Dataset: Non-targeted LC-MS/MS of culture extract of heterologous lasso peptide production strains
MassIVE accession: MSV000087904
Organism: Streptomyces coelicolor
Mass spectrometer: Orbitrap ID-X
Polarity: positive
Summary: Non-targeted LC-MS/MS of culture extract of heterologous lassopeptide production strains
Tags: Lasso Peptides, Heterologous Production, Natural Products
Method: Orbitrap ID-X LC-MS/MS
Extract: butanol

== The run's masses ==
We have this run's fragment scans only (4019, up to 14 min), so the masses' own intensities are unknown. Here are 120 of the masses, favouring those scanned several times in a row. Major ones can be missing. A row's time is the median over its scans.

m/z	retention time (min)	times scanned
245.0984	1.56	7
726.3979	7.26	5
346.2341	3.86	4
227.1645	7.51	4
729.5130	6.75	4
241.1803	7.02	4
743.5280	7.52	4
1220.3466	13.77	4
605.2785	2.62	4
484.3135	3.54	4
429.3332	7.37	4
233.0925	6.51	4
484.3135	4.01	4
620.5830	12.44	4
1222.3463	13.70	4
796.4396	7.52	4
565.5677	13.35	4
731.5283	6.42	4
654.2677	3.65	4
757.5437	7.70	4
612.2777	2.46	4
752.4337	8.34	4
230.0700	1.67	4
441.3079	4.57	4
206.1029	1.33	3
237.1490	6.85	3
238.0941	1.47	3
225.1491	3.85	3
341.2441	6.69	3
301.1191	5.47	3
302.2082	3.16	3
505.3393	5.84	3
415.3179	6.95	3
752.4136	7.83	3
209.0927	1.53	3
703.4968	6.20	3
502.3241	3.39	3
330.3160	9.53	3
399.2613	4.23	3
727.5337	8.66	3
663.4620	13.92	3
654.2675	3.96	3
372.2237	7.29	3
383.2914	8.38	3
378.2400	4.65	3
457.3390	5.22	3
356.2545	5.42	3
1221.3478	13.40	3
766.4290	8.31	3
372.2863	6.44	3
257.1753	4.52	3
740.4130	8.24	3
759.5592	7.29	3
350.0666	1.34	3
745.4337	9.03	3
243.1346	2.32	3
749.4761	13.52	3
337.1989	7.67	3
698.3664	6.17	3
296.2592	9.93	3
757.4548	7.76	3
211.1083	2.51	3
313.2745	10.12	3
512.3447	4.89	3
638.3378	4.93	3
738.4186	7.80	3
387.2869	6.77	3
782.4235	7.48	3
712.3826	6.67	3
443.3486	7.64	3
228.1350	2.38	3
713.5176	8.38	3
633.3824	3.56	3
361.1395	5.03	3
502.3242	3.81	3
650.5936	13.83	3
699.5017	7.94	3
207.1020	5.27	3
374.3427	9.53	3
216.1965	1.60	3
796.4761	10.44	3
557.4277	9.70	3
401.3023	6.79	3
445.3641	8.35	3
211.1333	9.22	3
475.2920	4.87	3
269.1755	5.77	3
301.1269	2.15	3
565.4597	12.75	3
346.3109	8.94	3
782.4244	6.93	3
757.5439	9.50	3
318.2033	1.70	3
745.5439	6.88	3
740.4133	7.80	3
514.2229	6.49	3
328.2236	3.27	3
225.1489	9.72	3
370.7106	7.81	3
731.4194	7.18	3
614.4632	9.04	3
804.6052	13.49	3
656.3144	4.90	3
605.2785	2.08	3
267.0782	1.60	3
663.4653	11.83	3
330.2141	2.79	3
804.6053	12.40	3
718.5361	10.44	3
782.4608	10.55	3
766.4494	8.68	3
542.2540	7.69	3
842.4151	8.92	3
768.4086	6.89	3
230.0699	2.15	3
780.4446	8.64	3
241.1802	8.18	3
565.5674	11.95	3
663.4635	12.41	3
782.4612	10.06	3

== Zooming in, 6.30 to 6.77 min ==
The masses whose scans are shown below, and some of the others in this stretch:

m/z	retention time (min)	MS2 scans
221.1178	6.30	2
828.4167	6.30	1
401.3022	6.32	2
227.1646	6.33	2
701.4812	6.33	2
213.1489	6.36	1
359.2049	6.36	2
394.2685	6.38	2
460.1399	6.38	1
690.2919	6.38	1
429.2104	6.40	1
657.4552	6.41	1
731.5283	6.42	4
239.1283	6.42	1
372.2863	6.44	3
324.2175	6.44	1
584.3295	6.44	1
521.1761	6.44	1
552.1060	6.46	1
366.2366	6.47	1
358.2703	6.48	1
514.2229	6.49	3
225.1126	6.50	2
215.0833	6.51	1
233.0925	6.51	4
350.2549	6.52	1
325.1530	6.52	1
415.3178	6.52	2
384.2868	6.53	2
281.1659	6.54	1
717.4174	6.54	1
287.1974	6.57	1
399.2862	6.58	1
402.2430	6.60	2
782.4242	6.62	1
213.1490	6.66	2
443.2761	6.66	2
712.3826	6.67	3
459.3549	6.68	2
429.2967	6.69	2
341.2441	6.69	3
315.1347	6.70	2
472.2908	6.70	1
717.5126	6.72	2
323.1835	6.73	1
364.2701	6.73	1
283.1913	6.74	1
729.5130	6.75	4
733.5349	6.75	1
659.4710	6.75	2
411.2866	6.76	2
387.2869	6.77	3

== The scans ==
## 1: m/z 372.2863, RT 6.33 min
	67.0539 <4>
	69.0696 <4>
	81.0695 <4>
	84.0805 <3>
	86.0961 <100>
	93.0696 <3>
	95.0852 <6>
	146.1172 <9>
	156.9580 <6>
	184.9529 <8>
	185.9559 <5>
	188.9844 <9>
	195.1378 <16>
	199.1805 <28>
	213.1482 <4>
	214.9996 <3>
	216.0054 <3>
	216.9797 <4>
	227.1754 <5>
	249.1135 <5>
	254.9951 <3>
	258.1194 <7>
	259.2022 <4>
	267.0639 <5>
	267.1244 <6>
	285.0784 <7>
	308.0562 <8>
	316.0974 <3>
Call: C19H38N3O4+; most likely C19H37N3O4 as [M+H]+. No structure assigned.
Annotated peaks: 227.1754: C12H23N2O2+ | 213.1482: C12H21O3+ | 199.1805: C11H23N2O+ | 195.1378: C12H19O2+ | 146.1172: C7H16NO2+ | 95.0852: C7H11+ | 86.0961: C5H12N+ | 81.0695: C6H9+ | 69.0696: C5H9+

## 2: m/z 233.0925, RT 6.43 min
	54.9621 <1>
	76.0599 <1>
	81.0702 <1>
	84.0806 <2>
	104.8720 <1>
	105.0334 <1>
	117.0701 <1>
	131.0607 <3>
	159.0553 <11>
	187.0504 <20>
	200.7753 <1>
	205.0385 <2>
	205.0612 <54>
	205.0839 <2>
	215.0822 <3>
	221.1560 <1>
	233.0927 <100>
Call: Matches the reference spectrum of nalidixic acid. Formula C12H12N2O3, ion [M+H]+, structure CCn1cc(C(=O)O)c(=O)c2ccc(C)nc21. A positional isomer or stereoisomer could give the same spectrum. Belongs to Organoheterocyclic compounds / Diazanaphthalenes.
Annotated peaks: 233.0927: C12H13N2O3+ (precursor) | 215.0822: C12H11N2O2+ (H2O lost) | 205.0612: C10H9N2O3+ (C2H4 lost) | 187.0504: C10H7N2O2+ (C2H6O lost) | 159.0553: C9H7N2O+ (C3H6O2 lost) | 131.0607: C8H7N2+

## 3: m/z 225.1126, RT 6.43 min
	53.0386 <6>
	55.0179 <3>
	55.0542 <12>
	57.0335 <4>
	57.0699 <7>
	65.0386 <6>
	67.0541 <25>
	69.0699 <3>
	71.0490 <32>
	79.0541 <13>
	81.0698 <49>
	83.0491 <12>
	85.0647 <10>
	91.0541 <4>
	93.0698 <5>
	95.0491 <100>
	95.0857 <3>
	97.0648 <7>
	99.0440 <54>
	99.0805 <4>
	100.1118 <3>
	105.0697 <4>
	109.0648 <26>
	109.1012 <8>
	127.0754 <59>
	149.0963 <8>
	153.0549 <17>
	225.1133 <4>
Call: Ion formula C12H17O4+; adduct and structure open.
Annotated peaks: 225.1133: C12H17O4+ (precursor) | 153.0549: C8H9O3+ (C4H8O lost) | 149.0963: C10H13O+ (C2H4O3 lost) | 127.0754: C7H11O2+ (C5H6O2 lost) | 109.1012: C8H13+ | 109.0648: C7H9O+ | 99.0440: C5H7O2+ | 97.0648: C6H9O+ | 95.0491: C6H7O+ | 93.0698: C7H9+ | 85.0647: C5H9O+ | 83.0491: C5H7O+ | 81.0698: C6H9+ | 79.0541: C6H7+ | 71.0490: C4H7O+ | 67.0541: C5H7+ | 65.0386: C5H5+ | 57.0699: C4H9+ | 57.0335: C3H5O+ | 55.0542: C4H7+ | 53.0386: C4H5+

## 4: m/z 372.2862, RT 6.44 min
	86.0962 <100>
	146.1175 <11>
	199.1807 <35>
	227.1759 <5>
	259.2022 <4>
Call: C19H38N3O4+; most likely C19H37N3O4 as [M+H]+. No structure assigned.
Annotated peaks: 259.2022: C13H27N2O3+ | 227.1759: C12H23N2O2+ | 199.1807: C11H23N2O+ | 146.1175: C7H16NO2+ | 86.0962: C5H12N+

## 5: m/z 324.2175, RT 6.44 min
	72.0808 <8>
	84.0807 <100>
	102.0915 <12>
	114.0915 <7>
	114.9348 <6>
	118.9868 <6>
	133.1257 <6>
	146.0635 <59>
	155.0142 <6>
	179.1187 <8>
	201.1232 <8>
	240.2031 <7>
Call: C18H30NO4+; most likely C18H29NO4 as [M+H]+. No structure assigned.
Annotated peaks: 114.0915: C6H12NO+ | 102.0915: C5H12NO+ | 84.0807: C5H10N+ | 72.0808: C4H10N+
Structure candidates for C18H29NO4 [M+H]+, most likely first: Guaiapate, COc1ccccc1OCCOCCOCCN1CCCCC1 (28%) | CCOC(=O)c1c(C)ccc(C(C)C)c1OCC(O)CN(C)C (5%) | none of these (67%)

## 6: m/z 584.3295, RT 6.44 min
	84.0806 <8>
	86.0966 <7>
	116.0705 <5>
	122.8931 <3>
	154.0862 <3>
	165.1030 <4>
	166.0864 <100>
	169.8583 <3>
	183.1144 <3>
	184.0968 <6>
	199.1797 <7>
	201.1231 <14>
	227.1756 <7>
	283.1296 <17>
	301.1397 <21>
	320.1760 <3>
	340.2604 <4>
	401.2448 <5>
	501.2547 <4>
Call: Ion formula C27H46N5O9+; adduct and structure open.
Annotated peaks: 401.2448: C23H33N2O4+ | 340.2604: C18H34N3O3+ | 301.1397: C13H21N2O6+ | 283.1296: C13H19N2O5+ | 227.1756: C12H23N2O2+ | 201.1231: C9H17N2O3+ | 199.1797: C11H23N2O+ | 184.0968: C9H14NO3+ | 166.0864: C9H12NO2+ | 116.0705: C5H10NO2+ | 86.0966: C5H12N+ | 84.0806: C5H10N+

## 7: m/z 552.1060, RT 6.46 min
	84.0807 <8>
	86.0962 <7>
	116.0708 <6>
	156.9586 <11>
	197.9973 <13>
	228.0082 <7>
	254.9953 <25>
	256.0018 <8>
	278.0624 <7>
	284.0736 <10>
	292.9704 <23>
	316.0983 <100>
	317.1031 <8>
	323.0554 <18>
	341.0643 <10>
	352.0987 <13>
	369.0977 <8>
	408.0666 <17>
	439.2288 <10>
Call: Low-mass fragments fit 116.0708 C5H10NO2+, 86.0962 C5H12N+, 84.0807 C5H10N+.

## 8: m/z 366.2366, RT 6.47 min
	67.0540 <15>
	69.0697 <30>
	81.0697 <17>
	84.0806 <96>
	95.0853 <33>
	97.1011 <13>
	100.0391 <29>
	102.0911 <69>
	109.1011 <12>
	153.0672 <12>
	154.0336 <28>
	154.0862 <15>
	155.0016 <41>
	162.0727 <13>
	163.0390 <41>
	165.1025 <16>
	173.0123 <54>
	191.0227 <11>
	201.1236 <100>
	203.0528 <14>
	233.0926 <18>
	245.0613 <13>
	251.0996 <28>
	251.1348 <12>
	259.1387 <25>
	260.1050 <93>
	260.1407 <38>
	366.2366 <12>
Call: Low-mass fragments fit 165.1025 C9H13N2O+, 154.0862 C8H12NO2+, 109.1011 C8H13+, 102.0911 C5H12NO+, 100.0391 C4H6NO2+, 97.1011 C7H13+, 95.0853 C7H11+, 84.0806 C5H10N+, 81.0697 C6H9+, 69.0697 C5H9+, 67.0540 C5H7+. Often a marker: 84.0806 (lysine or pipecolate immonium); isomers are possible.

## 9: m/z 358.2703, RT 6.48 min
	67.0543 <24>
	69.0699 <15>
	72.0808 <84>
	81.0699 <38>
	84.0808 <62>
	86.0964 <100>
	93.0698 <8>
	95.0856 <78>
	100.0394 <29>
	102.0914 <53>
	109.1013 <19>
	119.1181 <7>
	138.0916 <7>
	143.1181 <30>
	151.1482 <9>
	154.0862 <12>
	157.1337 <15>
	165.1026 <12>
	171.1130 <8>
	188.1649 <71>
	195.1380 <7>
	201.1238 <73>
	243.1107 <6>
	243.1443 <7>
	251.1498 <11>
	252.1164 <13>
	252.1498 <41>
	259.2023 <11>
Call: Ion formula probably C18H36N3O4+. This scan alone may not settle the call.
Annotated peaks: 259.2023: C13H27N2O3+ (C5H9NO lost) | 201.1238: C9H17N2O3+ | 195.1380: C12H19O2+ | 188.1649: C10H22NO2+ | 171.1130: C8H15N2O2+ | 165.1026: C9H13N2O+ | 157.1337: C8H17N2O+ | 154.0862: C8H12NO2+ | 151.1482: C11H19+ | 143.1181: C7H15N2O+ | 138.0916: C8H12NO+ | 119.1181: C5H15N2O+ | 109.1013: C8H13+ | 102.0914: C5H12NO+ | 100.0394: C4H6NO2+ | 95.0856: C7H11+ | 93.0698: C7H9+ | 86.0964: C5H12N+ | 84.0808: C5H10N+ | 81.0699: C6H9+ | 72.0808: C4H10N+ | 69.0699: C5H9+ | 67.0543: C5H7+
Structure candidates for C18H35N3O4 [M+H]+, most likely first: Ile-Ile-Ile, CCC(C)C(N)C(=O)NC(C(=O)NC(C(=O)O)C(C)CC)C(C)CC (9%) | Leu-leu-leu, CC(C)CC(N)C(=O)NC(CC(C)C)C(=O)NC(CC(C)C)C(=O)O (6%) | none of these (85%)

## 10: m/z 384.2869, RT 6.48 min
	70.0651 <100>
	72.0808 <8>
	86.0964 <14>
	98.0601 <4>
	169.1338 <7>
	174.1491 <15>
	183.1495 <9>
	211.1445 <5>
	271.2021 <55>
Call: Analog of diprotin A (CCC(C)C(N)C(=O)N1CCCC1C(=O)NC(C(=O)O)C(C)CC); mass difference +42.0470, +C3H6. Likely C20H37N3O4, observed as [M+H]+.
Annotated peaks: 271.2021: C14H27N2O3+ | 211.1445: C11H19N2O2+ | 183.1495: C10H19N2O+ | 174.1491: C9H20NO2+ | 98.0601: C5H8NO+ | 86.0964: C5H12N+ | 70.0651: C4H8N+

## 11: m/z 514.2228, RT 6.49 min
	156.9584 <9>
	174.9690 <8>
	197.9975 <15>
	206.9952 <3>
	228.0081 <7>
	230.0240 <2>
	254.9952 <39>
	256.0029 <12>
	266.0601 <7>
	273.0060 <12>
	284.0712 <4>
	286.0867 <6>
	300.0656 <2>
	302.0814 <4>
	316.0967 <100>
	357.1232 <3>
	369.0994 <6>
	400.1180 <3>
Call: Ranked ion formulas (unconfirmed): C23H36N3O8S+, score 0.24.

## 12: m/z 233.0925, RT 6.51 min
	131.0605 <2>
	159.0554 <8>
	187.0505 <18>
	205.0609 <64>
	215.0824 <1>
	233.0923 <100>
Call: Putatively nalidixic acid (C12H12N2O3, [M+H]+): c12nc(C)ccc1c(=O)c(C(=O)O)cn2CC. Compound class: Organoheterocyclic compounds > Diazanaphthalenes.
Annotated peaks: 233.0923: C12H13N2O3+ (precursor) | 215.0824: C12H11N2O2+ (H2O lost) | 205.0609: C10H9N2O3+ (C2H4 lost) | 187.0505: C10H7N2O2+ (C2H6O lost) | 159.0554: C9H7N2O+ (C3H6O2 lost) | 131.0605: C8H7N2+

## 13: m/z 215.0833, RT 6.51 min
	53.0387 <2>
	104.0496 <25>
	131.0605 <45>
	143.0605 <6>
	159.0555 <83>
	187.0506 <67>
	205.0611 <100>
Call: Losses from the precursor: C2H4 to 187.0506. Low-mass fragments fit 143.0605 C9H7N2+, 131.0605 C8H7N2+, 104.0496 C7H6N+.

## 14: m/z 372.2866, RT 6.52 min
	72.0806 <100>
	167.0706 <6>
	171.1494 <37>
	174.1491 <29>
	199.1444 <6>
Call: C19H38N3O4+; most likely C19H37N3O4 as [M+H]+. No structure assigned.
Annotated peaks: 199.1444: C10H19N2O2+ | 174.1491: C9H20NO2+ | 171.1494: C9H19N2O+ | 167.0706: C9H11O3+ | 72.0806: C4H10N+

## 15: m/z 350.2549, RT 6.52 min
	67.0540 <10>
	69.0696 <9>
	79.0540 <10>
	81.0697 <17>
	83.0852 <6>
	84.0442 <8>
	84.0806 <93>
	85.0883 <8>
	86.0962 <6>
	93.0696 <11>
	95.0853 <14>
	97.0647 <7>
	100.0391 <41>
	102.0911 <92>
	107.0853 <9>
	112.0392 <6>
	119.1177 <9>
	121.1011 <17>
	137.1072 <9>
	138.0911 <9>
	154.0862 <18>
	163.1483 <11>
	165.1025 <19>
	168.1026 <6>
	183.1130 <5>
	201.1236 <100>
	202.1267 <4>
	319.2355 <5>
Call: Low-mass fragments fit 165.1025 C9H13N2O+, 163.1483 C12H19+, 138.0911 C8H12NO+, 137.1072 C8H13N2+, 121.1011 C9H13+, 119.1177 C5H15N2O+, 112.0392 C5H6NO2+, 107.0853 C8H11+, 102.0911 C5H12NO+, 100.0391 C4H6NO2+, 97.0647 C6H9O+, 95.0853 C7H11+, 93.0696 C7H9+, 86.0962 C5H12N+, 84.0806 C5H10N+, 84.0442 C4H6NO+, 83.0852 C6H11+, 81.0697 C6H9+, 79.0540 C6H7+, 69.0696 C5H9+, 67.0540 C5H7+. Often a marker: 84.0806 (lysine or pipecolate immonium); isomers are possible.

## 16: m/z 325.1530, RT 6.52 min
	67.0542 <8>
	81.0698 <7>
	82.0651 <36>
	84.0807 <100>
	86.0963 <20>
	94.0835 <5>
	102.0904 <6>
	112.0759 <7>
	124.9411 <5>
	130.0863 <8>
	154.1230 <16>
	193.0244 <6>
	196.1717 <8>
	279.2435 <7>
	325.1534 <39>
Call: C14H26KN2O4+; most likely C14H26N2O4 as [M+K]+. No structure assigned. Class: Carboxylic acids and derivatives. Another ion of the same compound would help confirm this.
Annotated peaks: 325.1534: C14H26KN2O4+ (precursor) | 154.1230: C9H16NO+ | 130.0863: C6H12NO2+ | 112.0759: C6H10NO+ | 102.0904: C5H12NO+ | 86.0963: C5H12N+ | 84.0807: C5H10N+ | 82.0651: C5H8N+ | 81.0698: C6H9+ | 67.0542: C5H7+

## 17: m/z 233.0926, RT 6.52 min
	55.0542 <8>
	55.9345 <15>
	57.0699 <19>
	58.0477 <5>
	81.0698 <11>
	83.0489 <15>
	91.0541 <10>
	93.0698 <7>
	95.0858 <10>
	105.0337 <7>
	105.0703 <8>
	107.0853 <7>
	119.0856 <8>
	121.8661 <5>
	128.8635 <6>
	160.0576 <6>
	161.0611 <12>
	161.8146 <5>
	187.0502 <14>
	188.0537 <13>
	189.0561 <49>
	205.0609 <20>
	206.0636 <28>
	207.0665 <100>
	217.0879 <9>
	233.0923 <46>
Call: Ion formula C12H13N2O3+; adduct and structure open. This scan alone may not settle the call.

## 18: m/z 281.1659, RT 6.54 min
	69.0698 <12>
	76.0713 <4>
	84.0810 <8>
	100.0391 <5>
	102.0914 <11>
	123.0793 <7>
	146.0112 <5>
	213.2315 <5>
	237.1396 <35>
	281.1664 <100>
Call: Low-mass fragments fit 102.0914 C5H12NO+, 84.0810 C5H10N+, 69.0698 C5H9+. Often a marker: 84.0810 (lysine or pipecolate immonium); isomers are possible. Ranked ion formulas (unconfirmed): C18H21N2O+, score 0.37.

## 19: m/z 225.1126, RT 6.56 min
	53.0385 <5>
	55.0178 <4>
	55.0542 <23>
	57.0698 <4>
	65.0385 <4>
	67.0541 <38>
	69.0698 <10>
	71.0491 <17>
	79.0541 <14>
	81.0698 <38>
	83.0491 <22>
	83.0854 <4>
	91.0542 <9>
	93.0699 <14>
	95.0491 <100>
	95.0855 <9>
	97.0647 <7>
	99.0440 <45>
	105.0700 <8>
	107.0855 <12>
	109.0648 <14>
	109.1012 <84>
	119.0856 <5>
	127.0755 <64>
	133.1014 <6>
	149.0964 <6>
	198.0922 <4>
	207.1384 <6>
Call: Ion formula C12H17O4+; adduct and structure open.
Annotated peaks: 149.0964: C10H13O+ (C2H4O3 lost) | 133.1014: C10H13+ (C2H4O4 lost) | 127.0755: C7H11O2+ (C5H6O2 lost) | 119.0856: C9H11+ | 109.1012: C8H13+ | 109.0648: C7H9O+ | 107.0855: C8H11+ | 105.0700: C8H9+ | 99.0440: C5H7O2+ | 97.0647: C6H9O+ | 95.0855: C7H11+ | 95.0491: C6H7O+ | 93.0699: C7H9+ | 91.0542: C7H7+ | 83.0854: C6H11+ | 83.0491: C5H7O+ | 81.0698: C6H9+ | 79.0541: C6H7+ | 71.0491: C4H7O+ | 69.0698: C5H9+ | 67.0541: C5H7+ | 57.0698: C4H9+ | 55.0542: C4H7+ | 55.0178: C3H3O+ | 53.0385: C4H5+

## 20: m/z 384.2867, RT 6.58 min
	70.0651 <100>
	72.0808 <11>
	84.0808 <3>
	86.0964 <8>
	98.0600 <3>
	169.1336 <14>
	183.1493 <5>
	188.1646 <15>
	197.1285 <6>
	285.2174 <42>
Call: C20H38N3O4+; most likely C20H37N3O4 as [M+H]+. No structure assigned. Class: Polypeptides.
Annotated peaks: 285.2174: C15H29N2O3+ (C5H9NO lost) | 197.1285: C10H17N2O2+ | 188.1646: C10H22NO2+ | 183.1493: C10H19N2O+ | 169.1336: C9H17N2O+ | 86.0964: C5H12N+ | 72.0808: C4H10N+ | 70.0651: C4H8N+

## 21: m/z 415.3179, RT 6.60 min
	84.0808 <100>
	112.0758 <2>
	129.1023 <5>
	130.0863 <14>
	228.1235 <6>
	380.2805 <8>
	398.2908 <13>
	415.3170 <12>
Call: C22H43N2O5+; most likely C22H42N2O5 as [M+H]+. No structure assigned. Class: Carboxylic acids and derivatives.
Annotated peaks: 415.3170: C22H43N2O5+ (precursor) | 398.2908: C22H40NO5+ (NH3 lost) | 380.2805: C22H38NO4+ (H2O + NH3 lost) | 228.1235: C11H18NO4+ | 130.0863: C6H12NO2+ | 129.1023: C6H13N2O+ | 84.0808: C5H10N+

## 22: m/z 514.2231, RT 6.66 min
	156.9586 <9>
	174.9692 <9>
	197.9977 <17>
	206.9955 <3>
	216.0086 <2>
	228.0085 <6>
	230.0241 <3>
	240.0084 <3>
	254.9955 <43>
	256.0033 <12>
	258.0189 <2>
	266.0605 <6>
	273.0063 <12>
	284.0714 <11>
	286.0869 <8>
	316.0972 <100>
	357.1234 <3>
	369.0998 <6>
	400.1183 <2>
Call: Ranked ion formulas (unconfirmed): C23H36N3O8S+, score 0.23.

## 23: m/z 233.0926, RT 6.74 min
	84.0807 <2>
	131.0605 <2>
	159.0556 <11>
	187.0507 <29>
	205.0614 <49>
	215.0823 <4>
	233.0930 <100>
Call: Neutral formula C12H12N2O3 ([M+H]+); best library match nalidixic acid, SMILES CCn1cc(C(=O)O)c(=O)c2ccc(C)nc21. Stereochemistry is not determined. (Organoheterocyclic compounds / Diazanaphthalenes).
Annotated peaks: 233.0930: C12H13N2O3+ (precursor) | 215.0823: C12H11N2O2+ (H2O lost) | 205.0614: C10H9N2O3+ (C2H4 lost) | 187.0507: C10H7N2O2+ (C2H6O lost) | 159.0556: C9H7N2O+ (C3H6O2 lost) | 131.0605: C8H7N2+

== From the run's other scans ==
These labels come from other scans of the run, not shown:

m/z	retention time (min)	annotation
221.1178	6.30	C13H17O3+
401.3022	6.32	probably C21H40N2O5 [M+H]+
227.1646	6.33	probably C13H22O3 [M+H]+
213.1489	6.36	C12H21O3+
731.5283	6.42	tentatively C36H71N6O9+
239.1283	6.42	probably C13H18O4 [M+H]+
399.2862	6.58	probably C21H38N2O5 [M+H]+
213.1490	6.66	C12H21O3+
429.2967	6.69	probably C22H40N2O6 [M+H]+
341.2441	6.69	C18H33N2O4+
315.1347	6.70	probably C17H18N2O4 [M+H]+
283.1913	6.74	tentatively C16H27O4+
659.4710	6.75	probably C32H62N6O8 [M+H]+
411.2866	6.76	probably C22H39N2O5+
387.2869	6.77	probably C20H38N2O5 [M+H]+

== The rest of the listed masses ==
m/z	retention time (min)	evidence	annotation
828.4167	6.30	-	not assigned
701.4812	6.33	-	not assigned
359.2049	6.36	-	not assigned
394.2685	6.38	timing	probably [M+Na]+ of the molecule that gives 372.2863 (C19H37N3O4)
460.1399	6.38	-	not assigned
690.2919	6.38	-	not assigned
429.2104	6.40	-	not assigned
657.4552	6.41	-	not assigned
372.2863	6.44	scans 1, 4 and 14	probably C19H37N3O4 [M+H]+
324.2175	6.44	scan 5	probably C18H29NO4 [M+H]+
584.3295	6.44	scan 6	C27H46N5O9+
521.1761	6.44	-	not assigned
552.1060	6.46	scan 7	not assigned
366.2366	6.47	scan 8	not assigned
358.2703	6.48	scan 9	tentatively C18H36N3O4+
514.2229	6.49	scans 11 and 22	not assigned
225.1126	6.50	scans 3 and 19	C12H17O4+
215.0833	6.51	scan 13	not assigned
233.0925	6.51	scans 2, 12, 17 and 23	putatively nalidixic acid, C12H12N2O3 [M+H]+
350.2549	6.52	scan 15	not assigned
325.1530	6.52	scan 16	probably C14H26N2O4 [M+K]+
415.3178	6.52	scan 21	probably C22H42N2O5 [M+H]+
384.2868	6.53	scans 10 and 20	probably C20H37N3O4 [M+H]+
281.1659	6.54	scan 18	not assigned
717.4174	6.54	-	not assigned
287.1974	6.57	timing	probably [M+H]+ of the molecule that gives 325.1530 (C14H26N2O4)
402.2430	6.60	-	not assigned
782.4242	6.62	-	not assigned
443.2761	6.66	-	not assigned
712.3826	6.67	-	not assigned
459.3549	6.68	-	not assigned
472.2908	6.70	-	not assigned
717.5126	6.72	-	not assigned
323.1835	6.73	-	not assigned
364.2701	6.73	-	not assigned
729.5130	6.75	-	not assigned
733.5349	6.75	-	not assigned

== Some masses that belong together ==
- At 6.44 min, 2 masses probably come from one molecule, C19H37N3O4: 372.2863 [M+H]+ and 394.2685 [M+Na]+.
- At 6.52 min, 2 masses probably come from one molecule, C14H26N2O4: 325.1530 [M+K]+ and 287.1974 [M+H]+.